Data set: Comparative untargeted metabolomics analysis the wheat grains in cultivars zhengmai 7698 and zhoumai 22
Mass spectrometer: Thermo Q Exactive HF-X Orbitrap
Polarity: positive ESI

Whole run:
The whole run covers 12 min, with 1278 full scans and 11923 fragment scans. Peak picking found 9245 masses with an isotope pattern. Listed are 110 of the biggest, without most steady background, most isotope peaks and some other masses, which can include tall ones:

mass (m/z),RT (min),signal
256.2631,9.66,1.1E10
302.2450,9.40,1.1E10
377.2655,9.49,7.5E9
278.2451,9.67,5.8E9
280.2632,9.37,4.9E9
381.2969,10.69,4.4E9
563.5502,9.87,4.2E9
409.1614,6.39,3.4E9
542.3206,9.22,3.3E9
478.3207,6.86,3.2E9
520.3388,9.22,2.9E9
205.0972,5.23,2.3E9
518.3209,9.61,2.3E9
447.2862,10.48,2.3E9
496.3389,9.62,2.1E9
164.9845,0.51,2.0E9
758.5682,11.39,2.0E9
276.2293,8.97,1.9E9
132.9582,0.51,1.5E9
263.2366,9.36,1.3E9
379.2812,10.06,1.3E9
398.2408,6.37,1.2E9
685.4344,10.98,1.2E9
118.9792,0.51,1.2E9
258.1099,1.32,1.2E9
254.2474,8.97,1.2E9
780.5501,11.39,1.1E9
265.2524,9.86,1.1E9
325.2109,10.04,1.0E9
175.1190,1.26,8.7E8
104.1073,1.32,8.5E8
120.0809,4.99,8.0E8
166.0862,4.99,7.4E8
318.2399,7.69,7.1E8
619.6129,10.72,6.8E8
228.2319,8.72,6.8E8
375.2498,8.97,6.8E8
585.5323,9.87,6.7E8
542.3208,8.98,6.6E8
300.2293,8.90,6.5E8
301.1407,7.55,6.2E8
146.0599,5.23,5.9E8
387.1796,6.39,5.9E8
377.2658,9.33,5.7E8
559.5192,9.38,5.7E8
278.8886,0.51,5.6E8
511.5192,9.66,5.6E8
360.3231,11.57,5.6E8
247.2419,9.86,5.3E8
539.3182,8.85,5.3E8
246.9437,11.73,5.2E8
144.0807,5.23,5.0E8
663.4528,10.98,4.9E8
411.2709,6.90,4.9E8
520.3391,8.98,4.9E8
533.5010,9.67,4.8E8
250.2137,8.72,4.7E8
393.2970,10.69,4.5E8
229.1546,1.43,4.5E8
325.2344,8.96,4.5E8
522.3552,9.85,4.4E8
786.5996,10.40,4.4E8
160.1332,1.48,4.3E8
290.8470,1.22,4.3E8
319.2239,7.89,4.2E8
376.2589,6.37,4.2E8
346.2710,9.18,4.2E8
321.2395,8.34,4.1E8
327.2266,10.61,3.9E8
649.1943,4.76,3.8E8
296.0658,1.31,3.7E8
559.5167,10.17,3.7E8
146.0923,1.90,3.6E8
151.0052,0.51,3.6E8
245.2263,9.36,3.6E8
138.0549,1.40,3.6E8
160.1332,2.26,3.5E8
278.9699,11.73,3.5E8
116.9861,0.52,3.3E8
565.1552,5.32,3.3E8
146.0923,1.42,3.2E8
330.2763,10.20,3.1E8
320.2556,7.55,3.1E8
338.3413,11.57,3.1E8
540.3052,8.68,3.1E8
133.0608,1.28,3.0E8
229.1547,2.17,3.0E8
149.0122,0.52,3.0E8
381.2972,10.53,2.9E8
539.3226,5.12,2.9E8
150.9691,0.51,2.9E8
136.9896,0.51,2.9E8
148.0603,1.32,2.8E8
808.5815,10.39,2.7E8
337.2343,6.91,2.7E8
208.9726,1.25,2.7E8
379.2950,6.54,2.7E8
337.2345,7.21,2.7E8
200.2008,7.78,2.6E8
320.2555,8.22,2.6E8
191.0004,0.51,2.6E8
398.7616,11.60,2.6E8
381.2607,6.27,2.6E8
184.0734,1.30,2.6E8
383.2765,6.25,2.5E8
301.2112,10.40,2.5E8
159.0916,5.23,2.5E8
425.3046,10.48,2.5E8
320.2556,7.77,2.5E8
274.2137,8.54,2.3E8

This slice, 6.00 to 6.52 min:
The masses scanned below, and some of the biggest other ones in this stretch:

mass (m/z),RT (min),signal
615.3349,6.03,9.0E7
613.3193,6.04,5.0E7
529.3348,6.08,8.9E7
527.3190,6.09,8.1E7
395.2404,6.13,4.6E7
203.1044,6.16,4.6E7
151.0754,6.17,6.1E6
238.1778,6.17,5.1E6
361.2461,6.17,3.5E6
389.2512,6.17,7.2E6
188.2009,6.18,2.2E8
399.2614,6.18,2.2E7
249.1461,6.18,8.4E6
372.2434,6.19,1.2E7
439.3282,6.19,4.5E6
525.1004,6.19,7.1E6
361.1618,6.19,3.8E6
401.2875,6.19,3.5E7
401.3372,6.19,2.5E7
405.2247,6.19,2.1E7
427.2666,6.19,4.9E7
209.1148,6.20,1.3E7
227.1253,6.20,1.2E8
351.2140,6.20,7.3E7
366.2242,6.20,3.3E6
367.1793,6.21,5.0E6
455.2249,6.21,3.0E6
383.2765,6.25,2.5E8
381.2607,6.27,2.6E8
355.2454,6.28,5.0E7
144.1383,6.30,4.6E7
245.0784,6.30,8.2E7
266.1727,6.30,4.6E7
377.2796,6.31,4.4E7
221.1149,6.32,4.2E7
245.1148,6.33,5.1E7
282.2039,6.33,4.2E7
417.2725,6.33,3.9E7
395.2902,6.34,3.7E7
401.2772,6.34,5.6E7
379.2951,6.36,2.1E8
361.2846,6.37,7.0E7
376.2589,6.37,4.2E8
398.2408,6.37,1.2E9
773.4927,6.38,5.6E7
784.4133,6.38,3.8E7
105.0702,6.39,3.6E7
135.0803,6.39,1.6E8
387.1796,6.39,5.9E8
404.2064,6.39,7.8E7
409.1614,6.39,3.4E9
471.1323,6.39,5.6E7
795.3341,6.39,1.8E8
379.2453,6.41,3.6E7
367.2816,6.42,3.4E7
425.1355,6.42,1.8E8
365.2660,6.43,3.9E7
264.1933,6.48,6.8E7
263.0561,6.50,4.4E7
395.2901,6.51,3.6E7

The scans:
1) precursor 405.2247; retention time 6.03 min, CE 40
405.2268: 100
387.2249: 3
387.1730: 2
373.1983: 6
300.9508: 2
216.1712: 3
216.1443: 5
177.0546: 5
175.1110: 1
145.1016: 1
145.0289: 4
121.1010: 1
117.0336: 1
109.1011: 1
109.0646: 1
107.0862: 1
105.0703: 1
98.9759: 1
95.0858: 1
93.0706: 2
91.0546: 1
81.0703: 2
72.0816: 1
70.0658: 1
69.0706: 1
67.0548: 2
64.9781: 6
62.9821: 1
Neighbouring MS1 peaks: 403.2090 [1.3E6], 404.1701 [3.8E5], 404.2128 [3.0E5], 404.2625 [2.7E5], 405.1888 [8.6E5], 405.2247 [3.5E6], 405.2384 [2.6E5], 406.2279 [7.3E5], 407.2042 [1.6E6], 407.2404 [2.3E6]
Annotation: Precursor loses CH4O to 373.1983. Small ions: 145.1016 C11H13+, 121.1010 C9H13+, 109.1011 C8H13+, 107.0862 C8H11+, 105.0703 C8H9+, 95.0858 C7H11+, 93.0706 C7H9+, 91.0546 C7H7+, 81.0703 C6H9+, 72.0816 C4H10N+, 70.0658 C4H8N+, 69.0706 C5H9+, 67.0548 C5H7+. Commonly read as 91.0546 (benzyl or tropylium), 70.0658 (proline immonium), though other structures fit. Formula: undetermined. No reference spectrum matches.

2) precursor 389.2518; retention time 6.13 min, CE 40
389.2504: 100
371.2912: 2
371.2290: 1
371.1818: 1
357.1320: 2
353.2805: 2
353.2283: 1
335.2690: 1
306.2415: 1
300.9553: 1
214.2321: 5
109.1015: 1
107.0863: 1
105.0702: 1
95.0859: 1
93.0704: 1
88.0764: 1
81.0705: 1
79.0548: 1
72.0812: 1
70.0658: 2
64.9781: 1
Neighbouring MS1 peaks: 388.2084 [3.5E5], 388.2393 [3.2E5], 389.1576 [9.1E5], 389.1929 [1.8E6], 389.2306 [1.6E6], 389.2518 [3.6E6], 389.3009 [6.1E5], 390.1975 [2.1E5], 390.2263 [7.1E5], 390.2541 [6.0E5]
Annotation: Small ions: 109.1015 C8H13+, 107.0863 C8H11+, 105.0702 C8H9+, 95.0859 C7H11+, 93.0704 C7H9+, 88.0764 C4H10NO+, 81.0705 C6H9+, 79.0548 C6H7+, 72.0812 C4H10N+, 70.0658 C4H8N+. Commonly read as 70.0658 (proline immonium), though other structures fit. Formula: undetermined. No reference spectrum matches. The spectrum may be mixed.

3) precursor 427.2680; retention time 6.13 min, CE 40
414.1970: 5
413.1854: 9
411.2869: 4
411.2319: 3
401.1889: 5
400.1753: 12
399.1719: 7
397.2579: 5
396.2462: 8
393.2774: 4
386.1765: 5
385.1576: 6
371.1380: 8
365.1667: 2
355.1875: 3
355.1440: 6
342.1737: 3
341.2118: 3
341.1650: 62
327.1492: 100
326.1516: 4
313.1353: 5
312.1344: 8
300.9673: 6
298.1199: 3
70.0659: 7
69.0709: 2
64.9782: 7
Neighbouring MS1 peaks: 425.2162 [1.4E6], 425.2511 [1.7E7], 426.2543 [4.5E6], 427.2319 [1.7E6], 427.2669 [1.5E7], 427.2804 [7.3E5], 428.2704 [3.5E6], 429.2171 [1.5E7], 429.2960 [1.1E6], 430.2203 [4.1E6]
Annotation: Tentative composition C21H40NaO7+. A better scan would help confirm this. Some main peaks are unassigned, so the spectrum may be mixed.

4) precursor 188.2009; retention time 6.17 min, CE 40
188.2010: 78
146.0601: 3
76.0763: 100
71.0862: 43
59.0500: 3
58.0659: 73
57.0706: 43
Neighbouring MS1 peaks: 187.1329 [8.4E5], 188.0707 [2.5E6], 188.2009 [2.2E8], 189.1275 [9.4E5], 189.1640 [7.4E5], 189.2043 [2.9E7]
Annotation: C11H26NO+; most likely C11H25NO as [M+H]+. No structure assigned. Confidence 1.00. Class: Organonitrogen compounds.
Fragment ions:
  188.2010 = C11H26NO+ (precursor)
  76.0763 = C3H10NO+ (C8H16 lost)
  71.0862 = C5H11+ (C6H15NO lost)
  58.0659 = C3H8N+ (C8H18O lost)
  57.0706 = C4H9+ (C7H17NO lost)

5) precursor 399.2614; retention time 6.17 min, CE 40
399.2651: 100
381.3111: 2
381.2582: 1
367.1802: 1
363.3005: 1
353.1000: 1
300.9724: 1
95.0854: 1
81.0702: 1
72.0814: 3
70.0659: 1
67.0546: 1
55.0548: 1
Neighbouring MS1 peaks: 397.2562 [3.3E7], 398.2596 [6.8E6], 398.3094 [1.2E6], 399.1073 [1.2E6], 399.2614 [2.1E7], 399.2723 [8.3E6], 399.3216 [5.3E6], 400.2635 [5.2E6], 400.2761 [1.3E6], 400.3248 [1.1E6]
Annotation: Composition C22H36N2NaO3+; not identified further. This ion alone may not settle the call.

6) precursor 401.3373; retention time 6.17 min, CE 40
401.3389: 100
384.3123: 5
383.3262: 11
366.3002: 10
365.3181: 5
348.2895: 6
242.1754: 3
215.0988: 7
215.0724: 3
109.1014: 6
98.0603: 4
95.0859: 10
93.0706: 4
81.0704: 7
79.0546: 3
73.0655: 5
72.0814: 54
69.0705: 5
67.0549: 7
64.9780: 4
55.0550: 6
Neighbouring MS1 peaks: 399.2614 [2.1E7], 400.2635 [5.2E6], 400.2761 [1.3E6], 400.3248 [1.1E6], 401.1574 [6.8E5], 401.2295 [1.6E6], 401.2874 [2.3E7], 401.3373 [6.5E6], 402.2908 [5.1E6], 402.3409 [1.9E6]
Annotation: C22H45N2O4+; most likely C22H44N2O4 as [M+H]+. No structure assigned. Confidence 0.94.
Fragment ions:
  401.3389 = C22H45N2O4+ (precursor)
  384.3123 = C22H42NO4+ (NH3 lost)
  383.3262 = C22H43N2O3+ (H2O lost)
  366.3002 = C22H40NO3+ (H2O + NH3 lost)
  365.3181 = C22H41N2O2+ (2 H2O lost)
  348.2895 = C22H38NO2+ (2 H2O + NH3 lost)
  242.1754 = C13H24NO3+ (C9H21NO lost)
  109.1014 = C8H13+
  98.0603 = C5H8NO+
  95.0859 = C7H11+
  93.0706 = C7H9+
  81.0704 = C6H9+
  79.0546 = C6H7+
  73.0655 = C4H9O+
  72.0814 = C4H10N+
  69.0705 = C5H9+
  67.0549 = C5H7+
  55.0550 = C4H7+

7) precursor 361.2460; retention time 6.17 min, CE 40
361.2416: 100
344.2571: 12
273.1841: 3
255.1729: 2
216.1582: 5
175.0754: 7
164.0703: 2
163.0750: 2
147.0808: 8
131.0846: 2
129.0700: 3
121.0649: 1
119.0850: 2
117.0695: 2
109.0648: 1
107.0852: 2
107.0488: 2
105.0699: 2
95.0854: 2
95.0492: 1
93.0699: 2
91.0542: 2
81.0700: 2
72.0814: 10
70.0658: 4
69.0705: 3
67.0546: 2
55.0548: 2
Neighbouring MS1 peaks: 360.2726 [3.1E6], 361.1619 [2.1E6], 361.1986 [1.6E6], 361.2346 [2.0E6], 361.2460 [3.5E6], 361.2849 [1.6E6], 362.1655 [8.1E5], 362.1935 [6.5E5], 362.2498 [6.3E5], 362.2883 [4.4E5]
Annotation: Small ions: 129.0700 C10H9+, 117.0695 C9H9+, 107.0852 C8H11+, 105.0699 C8H9+, 95.0854 C7H11+, 95.0492 C6H7O+, 93.0699 C7H9+, 91.0542 C7H7+, 81.0700 C6H9+, 72.0814 C4H10N+, 70.0658 C4H8N+, 69.0705 C5H9+, 67.0546 C5H7+, 55.0548 C4H7+. Commonly read as 91.0542 (benzyl or tropylium), 70.0658 (proline immonium), though other structures fit. Formula: undetermined. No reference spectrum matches. The spectrum may be mixed.

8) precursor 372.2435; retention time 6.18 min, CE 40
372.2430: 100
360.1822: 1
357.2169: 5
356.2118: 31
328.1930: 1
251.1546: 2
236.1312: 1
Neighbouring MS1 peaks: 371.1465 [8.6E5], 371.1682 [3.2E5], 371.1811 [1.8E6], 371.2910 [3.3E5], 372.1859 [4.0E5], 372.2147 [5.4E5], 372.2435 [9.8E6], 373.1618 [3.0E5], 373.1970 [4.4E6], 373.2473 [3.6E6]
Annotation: Composition C25H30N3+; not identified further. Confidence 1.00. Class: Benzene and substituted derivatives.
Fragment ions:
  372.2430 = C25H30N3+ (precursor)
  356.2118 = C24H26N3+ (CH4 lost)
  251.1546 = C17H19N2+ (C8H11N lost)

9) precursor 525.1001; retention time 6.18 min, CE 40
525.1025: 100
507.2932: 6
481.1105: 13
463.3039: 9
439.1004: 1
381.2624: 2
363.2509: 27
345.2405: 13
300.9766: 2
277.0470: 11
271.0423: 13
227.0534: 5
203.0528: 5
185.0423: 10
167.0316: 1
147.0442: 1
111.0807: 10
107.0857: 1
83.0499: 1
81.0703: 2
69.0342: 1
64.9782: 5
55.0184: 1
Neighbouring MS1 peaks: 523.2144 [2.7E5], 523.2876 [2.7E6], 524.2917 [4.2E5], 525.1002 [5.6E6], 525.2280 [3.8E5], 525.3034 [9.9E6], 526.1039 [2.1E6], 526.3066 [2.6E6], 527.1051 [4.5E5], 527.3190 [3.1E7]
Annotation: C24H22NaO12+; most likely C24H22O12 as [M+Na]+. No structure assigned. Confidence 0.96. The spectrum may be mixed.
Fragment ions:
  525.1025 = C24H22NaO12+ (precursor)
  481.1105 = C23H22NaO10+ (CO2 lost)
  439.1004 = C21H20NaO9+ (C3H2O3 lost)
  277.0470 = C15H10NaO4+
  271.0423 = C9H12NaO8+
  227.0534 = C8H12NaO6+
  203.0528 = C6H12NaO6+
  185.0423 = C6H10NaO5+
  167.0316 = C6H8NaO4+
  147.0442 = C9H7O2+
  111.0807 = C7H11O+
  107.0857 = C8H11+
  83.0499 = C5H7O+
  81.0703 = C6H9+
  69.0342 = C4H5O+
  55.0184 = C3H3O+

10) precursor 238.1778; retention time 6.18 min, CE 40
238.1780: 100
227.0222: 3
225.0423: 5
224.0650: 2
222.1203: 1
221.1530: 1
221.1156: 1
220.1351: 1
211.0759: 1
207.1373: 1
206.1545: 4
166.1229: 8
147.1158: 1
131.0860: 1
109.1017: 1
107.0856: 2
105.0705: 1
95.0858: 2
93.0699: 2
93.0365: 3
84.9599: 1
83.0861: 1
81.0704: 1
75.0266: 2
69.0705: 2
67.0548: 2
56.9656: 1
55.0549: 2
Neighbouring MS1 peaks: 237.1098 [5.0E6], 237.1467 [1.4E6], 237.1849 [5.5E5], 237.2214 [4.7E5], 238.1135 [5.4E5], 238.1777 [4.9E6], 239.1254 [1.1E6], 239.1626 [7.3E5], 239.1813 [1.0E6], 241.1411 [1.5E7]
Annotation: Precursor loses NH3 to 221.1530, CH5N to 207.1373, C3H9NO2 to 147.1158. Small ions: 83.0861 C6H11+, 69.0705 C5H9+, 55.0549 C4H7+. Formula: undetermined. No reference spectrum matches.

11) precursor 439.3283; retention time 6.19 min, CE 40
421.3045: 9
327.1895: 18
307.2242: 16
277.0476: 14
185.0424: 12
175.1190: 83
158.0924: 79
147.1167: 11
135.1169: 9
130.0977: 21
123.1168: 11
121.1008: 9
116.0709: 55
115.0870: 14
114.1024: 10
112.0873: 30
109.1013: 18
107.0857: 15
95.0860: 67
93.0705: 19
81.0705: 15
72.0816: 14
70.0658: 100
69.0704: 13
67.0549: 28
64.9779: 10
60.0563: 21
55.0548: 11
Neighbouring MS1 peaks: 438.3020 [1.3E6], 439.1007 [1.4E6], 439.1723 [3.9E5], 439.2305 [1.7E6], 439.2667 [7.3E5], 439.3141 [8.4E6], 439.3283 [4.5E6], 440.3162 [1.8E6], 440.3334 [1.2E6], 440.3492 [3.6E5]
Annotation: Small ions: 158.0924 C6H12N3O2+, 147.1167 C11H15+, 135.1169 C10H15+, 130.0977 C5H12N3O+, 123.1168 C9H15+, 121.1008 C9H13+, 116.0709 C5H10NO2+, 115.0870 C5H11N2O+, 114.1024 C5H12N3+, 112.0873 C5H10N3+, 109.1013 C8H13+, 107.0857 C8H11+, 95.0860 C7H11+, 93.0705 C7H9+, 81.0705 C6H9+, 72.0816 C4H10N+, 70.0658 C4H8N+, 69.0704 C5H9+, 67.0549 C5H7+, 55.0548 C4H7+. Commonly read as 70.0658 (proline immonium), though other structures fit. Tentative formulas, best first: C23H43N4O4+ 0.39. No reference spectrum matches. The spectrum may be mixed.

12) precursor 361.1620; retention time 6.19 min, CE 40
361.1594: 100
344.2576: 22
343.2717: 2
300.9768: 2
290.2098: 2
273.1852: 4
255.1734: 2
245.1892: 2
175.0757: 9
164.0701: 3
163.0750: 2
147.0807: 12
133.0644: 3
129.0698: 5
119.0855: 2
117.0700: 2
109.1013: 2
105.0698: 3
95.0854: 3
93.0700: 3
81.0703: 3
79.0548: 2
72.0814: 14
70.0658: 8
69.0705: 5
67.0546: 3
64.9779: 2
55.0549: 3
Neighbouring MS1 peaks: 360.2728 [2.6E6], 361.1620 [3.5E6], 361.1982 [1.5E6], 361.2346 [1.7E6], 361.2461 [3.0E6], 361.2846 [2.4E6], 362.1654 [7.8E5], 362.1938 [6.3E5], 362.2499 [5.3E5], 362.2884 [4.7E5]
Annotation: Small ions: 129.0698 C10H9+, 119.0855 C9H11+, 117.0700 C9H9+, 109.1013 C8H13+, 105.0698 C8H9+, 95.0854 C7H11+, 93.0700 C7H9+, 81.0703 C6H9+, 79.0548 C6H7+, 72.0814 C4H10N+, 70.0658 C4H8N+, 69.0705 C5H9+, 67.0546 C5H7+, 55.0549 C4H7+. Commonly read as 70.0658 (proline immonium), though other structures fit. Formula: undetermined. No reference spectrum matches. The spectrum may be mixed.

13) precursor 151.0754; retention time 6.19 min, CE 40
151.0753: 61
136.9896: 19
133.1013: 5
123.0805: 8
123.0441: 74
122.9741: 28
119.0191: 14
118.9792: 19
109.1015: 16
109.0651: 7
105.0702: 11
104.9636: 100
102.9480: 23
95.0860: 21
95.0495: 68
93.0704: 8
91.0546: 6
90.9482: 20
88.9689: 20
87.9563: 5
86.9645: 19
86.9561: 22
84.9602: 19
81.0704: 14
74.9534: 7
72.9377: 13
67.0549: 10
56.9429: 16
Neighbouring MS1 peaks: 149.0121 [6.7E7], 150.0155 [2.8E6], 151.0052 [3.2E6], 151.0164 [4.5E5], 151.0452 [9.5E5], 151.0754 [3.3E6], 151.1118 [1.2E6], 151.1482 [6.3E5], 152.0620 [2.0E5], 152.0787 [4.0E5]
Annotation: C9H11O2+; most likely C9H10O2 as [M+H]+. No structure assigned. Some main peaks are unassigned, so the spectrum may be mixed. The spectrum may be mixed.

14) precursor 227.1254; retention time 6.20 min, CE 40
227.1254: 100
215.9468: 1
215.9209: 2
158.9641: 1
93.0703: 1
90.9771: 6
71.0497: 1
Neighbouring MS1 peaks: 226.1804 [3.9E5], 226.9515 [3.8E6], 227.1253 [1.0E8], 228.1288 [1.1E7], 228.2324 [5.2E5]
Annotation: Tentative composition C10H20NaO4+. A better scan would help confirm this.

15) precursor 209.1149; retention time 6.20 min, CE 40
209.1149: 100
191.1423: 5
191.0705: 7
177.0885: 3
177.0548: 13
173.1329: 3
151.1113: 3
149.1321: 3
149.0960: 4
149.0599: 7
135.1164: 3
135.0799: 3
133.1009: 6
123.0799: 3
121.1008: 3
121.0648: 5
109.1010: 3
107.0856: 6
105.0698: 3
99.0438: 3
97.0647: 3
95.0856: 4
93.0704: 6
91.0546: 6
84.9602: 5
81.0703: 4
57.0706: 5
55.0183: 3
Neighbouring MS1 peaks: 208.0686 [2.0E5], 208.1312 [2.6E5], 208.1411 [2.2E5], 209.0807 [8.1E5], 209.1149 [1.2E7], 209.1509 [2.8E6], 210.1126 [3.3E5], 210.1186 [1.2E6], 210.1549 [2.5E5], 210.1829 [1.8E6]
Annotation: C10H18NaO3+; most likely C10H18O3 as [M+Na]+. No structure assigned. Confidence 0.75.
Fragment ions:
  209.1149 = C10H18NaO3+ (precursor)
  177.0885 = C9H14NaO2+ (CH4O lost)
  151.1113 = C10H15O+
  149.0960 = C10H13O+
  135.1164 = C10H15+
  135.0799 = C9H11O+
  133.1009 = C10H13+
  123.0799 = C8H11O+
  121.1008 = C9H13+
  121.0648 = C8H9O+
  109.1010 = C8H13+ (C2H5NaO3 lost)
  107.0856 = C8H11+
  105.0698 = C8H9+
  99.0438 = C5H7O2+ (C5H11NaO lost)
  97.0647 = C6H9O+ (C4H9NaO2 lost)
  95.0856 = C7H11+ (C3H7NaO3 lost)
  93.0704 = C7H9+
  91.0546 = C7H7+
  81.0703 = C6H9+ (C4H9NaO3 lost)
  57.0706 = C4H9+ (C6H9NaO3 lost)
  55.0183 = C3H3O+ (C7H15NaO2 lost)

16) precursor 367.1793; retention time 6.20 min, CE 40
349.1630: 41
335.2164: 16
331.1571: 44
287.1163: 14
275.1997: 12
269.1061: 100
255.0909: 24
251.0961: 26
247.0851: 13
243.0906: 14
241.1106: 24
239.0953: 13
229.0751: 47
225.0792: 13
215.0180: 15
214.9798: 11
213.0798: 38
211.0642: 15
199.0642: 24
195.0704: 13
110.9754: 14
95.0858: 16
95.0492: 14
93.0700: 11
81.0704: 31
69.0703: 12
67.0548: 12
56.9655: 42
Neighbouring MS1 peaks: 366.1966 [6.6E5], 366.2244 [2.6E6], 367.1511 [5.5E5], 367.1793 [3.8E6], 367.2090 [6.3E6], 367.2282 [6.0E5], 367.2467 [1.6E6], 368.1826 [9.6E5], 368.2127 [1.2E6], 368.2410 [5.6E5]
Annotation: Small ions: 95.0858 C7H11+, 95.0492 C6H7O+, 93.0700 C7H9+, 81.0704 C6H9+, 69.0703 C5H9+, 67.0548 C5H7+. Formula: undetermined. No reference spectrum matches. The spectrum may be mixed.

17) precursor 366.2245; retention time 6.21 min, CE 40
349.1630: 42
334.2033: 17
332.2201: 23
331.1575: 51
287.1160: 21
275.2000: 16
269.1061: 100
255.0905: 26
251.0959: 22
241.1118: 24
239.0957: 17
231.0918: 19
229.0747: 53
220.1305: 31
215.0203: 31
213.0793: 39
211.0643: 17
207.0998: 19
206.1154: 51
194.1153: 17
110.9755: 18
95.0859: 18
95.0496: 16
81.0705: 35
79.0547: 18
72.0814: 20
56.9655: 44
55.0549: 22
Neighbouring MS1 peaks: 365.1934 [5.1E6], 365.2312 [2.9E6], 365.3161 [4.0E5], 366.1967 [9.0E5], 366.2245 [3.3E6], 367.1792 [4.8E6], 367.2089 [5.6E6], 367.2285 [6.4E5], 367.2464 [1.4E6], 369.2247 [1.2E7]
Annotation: Small ions: 95.0859 C7H11+, 95.0496 C6H7O+, 81.0705 C6H9+, 79.0547 C6H7+, 72.0814 C4H10N+, 55.0549 C4H7+. Formula: undetermined. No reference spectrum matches.

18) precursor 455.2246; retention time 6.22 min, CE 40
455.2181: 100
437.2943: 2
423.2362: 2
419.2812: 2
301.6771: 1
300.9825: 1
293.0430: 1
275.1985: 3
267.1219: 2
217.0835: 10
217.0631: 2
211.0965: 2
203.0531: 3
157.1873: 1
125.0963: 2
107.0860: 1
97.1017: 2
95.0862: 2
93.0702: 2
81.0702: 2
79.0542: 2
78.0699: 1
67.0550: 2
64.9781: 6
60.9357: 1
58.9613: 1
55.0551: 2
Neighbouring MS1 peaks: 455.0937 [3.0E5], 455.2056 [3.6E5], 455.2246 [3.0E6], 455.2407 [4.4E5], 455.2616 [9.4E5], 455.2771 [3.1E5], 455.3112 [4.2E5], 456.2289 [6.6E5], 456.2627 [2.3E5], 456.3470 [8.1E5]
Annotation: Small ions: 125.0963 C8H13O+, 107.0860 C8H11+, 97.1017 C7H13+, 95.0862 C7H11+, 93.0702 C7H9+, 81.0702 C6H9+, 79.0542 C6H7+, 67.0550 C5H7+, 55.0551 C4H7+. Formula: undetermined. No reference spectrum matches.

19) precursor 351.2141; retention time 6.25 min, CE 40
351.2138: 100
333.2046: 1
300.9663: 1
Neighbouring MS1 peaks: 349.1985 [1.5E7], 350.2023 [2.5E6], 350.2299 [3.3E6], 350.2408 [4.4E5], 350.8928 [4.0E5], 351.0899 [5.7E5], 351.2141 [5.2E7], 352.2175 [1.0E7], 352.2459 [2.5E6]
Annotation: C18H32NaO5+; most likely C18H32O5 as [M+Na]+. No structure assigned.

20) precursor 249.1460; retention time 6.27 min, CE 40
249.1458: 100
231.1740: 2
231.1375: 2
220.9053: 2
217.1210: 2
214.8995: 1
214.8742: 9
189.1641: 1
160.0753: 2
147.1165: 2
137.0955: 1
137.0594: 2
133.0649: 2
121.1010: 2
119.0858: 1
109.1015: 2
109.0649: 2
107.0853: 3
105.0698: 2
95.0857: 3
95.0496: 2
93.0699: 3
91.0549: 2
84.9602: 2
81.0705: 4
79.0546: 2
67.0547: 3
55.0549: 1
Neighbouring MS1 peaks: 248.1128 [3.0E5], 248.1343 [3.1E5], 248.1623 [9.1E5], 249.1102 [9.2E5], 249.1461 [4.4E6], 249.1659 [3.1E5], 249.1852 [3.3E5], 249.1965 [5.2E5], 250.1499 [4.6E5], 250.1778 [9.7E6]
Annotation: Composition C13H22NaO3+; not identified further. This ion alone may not settle the call. Confidence 0.92.
Fragment ions:
  249.1458 = C13H22NaO3+ (precursor)
  217.1210 = C12H18NaO2+ (CH4O lost)
  147.1165 = C11H15+
  137.0955 = C9H13O+ (C4H9NaO2 lost)
  137.0594 = C8H9O2+
  133.0649 = C9H9O+
  121.1010 = C9H13+ (C4H9NaO3 lost)
  119.0858 = C9H11+
  109.1015 = C8H13+ (C5H9NaO3 lost)
  109.0649 = C7H9O+ (C6H13NaO2 lost)
  107.0853 = C8H11+ (C5H11NaO3 lost)
  105.0698 = C8H9+
  95.0857 = C7H11+ (C6H11NaO3 lost)
  95.0496 = C6H7O+ (C7H15NaO2 lost)
  93.0699 = C7H9+ (C6H13NaO3 lost)
  91.0549 = C7H7+
  81.0705 = C6H9+ (C7H13NaO3 lost)
  79.0546 = C6H7+ (C7H15NaO3 lost)
  67.0547 = C5H7+ (C8H15NaO3 lost)
  55.0549 = C4H7+ (C9H15NaO3 lost)

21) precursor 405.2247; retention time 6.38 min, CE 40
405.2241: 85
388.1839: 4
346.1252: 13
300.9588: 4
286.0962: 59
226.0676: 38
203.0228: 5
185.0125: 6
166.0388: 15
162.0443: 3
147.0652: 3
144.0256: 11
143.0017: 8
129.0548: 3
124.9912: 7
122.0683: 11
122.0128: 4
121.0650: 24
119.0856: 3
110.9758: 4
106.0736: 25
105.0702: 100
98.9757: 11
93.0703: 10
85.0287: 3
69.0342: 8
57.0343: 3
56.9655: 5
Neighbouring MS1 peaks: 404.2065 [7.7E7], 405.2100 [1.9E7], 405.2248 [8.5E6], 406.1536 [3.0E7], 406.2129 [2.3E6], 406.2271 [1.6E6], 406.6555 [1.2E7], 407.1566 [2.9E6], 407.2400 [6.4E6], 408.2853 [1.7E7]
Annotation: Tentative composition C21H34NaO6+. A better scan would help confirm this. The spectrum may be mixed.

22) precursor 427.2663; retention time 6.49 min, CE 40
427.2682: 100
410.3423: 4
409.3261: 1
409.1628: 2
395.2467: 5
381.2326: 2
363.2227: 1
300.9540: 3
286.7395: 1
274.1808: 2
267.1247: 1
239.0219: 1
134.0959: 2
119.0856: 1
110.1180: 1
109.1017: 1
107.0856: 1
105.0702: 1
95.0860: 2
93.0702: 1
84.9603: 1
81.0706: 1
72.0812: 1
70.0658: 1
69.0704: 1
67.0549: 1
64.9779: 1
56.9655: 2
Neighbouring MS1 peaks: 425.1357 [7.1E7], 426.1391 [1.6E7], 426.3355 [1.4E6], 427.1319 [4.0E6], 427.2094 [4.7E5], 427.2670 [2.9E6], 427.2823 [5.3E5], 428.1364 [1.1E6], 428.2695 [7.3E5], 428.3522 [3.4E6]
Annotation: Small ions: 119.0856 C9H11+, 109.1017 C8H13+, 107.0856 C8H11+, 105.0702 C8H9+, 95.0860 C7H11+, 93.0702 C7H9+, 81.0706 C6H9+, 72.0812 C4H10N+, 70.0658 C4H8N+, 69.0704 C5H9+, 67.0549 C5H7+. Commonly read as 70.0658 (proline immonium), though other structures fit. Formula: undetermined. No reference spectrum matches. The spectrum may be mixed.

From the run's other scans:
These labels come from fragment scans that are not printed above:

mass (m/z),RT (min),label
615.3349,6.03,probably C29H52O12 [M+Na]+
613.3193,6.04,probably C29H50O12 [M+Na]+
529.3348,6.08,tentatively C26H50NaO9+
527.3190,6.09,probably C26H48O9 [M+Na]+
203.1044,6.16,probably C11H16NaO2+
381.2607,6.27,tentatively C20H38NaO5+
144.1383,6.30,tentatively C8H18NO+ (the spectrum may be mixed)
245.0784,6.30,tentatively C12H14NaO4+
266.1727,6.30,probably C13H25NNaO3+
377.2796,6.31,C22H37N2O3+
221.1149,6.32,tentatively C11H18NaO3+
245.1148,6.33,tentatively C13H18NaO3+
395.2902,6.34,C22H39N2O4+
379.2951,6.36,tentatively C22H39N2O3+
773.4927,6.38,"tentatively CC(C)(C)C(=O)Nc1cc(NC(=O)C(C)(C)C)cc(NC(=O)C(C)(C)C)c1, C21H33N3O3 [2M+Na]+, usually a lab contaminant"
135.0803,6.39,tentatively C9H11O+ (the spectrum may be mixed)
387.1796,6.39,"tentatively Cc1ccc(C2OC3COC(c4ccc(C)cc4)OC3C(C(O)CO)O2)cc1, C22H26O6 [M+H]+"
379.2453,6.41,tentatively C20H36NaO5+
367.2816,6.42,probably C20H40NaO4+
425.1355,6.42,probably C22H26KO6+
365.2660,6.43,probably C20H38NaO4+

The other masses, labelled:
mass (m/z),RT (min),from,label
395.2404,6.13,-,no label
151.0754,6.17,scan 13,probably C9H10O2 [M+H]+ (the spectrum may be mixed)
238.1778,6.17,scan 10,no label
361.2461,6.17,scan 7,no label
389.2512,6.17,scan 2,no label
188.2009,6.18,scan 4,probably C11H25NO [M+H]+
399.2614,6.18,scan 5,probably C22H36N2NaO3+
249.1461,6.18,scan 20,probably C13H22NaO3+
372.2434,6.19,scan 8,C25H30N3+
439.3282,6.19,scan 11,no label
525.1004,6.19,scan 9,probably C24H22O12 [M+Na]+ (the spectrum may be mixed)
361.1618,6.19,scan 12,no label
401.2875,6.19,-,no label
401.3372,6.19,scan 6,probably C22H44N2O4 [M+H]+
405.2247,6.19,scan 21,tentatively C21H34NaO6+ (the spectrum may be mixed)
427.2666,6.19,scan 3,tentatively C21H40NaO7+ (the spectrum may be mixed)
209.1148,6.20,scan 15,probably C10H18O3 [M+Na]+
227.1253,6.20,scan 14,tentatively C10H20NaO4+
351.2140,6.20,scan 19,probably C18H32O5 [M+Na]+
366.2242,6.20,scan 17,no label
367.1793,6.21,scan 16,no label
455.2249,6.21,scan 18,no label
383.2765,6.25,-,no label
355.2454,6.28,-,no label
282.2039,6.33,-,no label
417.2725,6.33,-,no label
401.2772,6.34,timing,probably [M+Na]+ of the molecule that gives 379.2951 (tentatively C22H38N2O3)
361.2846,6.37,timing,probably [M+H-H2O]+ of the molecule that gives 379.2951 (tentatively C22H38N2O3)
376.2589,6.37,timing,"probably [M+H]+ of the molecule that gives 773.4927 (C21H33N3O3), usually a lab contaminant"
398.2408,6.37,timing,"probably [M+Na]+ of the molecule that gives 773.4927 (C21H33N3O3), usually a lab contaminant"
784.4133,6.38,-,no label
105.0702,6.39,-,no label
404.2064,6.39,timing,probably [M+NH4]+ of the molecule that gives 387.1796 (C22H26O6)
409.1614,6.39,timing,probably [M+Na]+ of the molecule that gives 387.1796 (C22H26O6)
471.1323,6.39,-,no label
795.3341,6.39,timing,probably [2M+Na]+ of the molecule that gives 387.1796 (C22H26O6)
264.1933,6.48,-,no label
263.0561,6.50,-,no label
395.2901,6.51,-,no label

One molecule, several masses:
- At 6.36 min, 3 masses probably come from one molecule, C22H38N2O3: 379.2951 [M+H]+, 401.2772 [M+Na]+ and 361.2846 [M+H-H2O]+.
- At 6.38 min, 3 masses probably come from one molecule, tentatively CC(C)(C)C(=O)Nc1cc(NC(=O)C(C)(C)C)cc(NC(=O)C(C)(C)C)c1 (C21H33N3O3), usually a lab contaminant: 773.4927 [2M+Na]+, 376.2589 [M+H]+ and 398.2408 [M+Na]+.
- At 6.39 min, 4 masses probably come from one molecule, tentatively Cc1ccc(C2OC3COC(c4ccc(C)cc4)OC3C(C(O)CO)O2)cc1 (C22H26O6): 387.1796 [M+H]+, 409.1614 [M+Na]+, 404.2064 [M+NH4]+ and 795.3341 [2M+Na]+.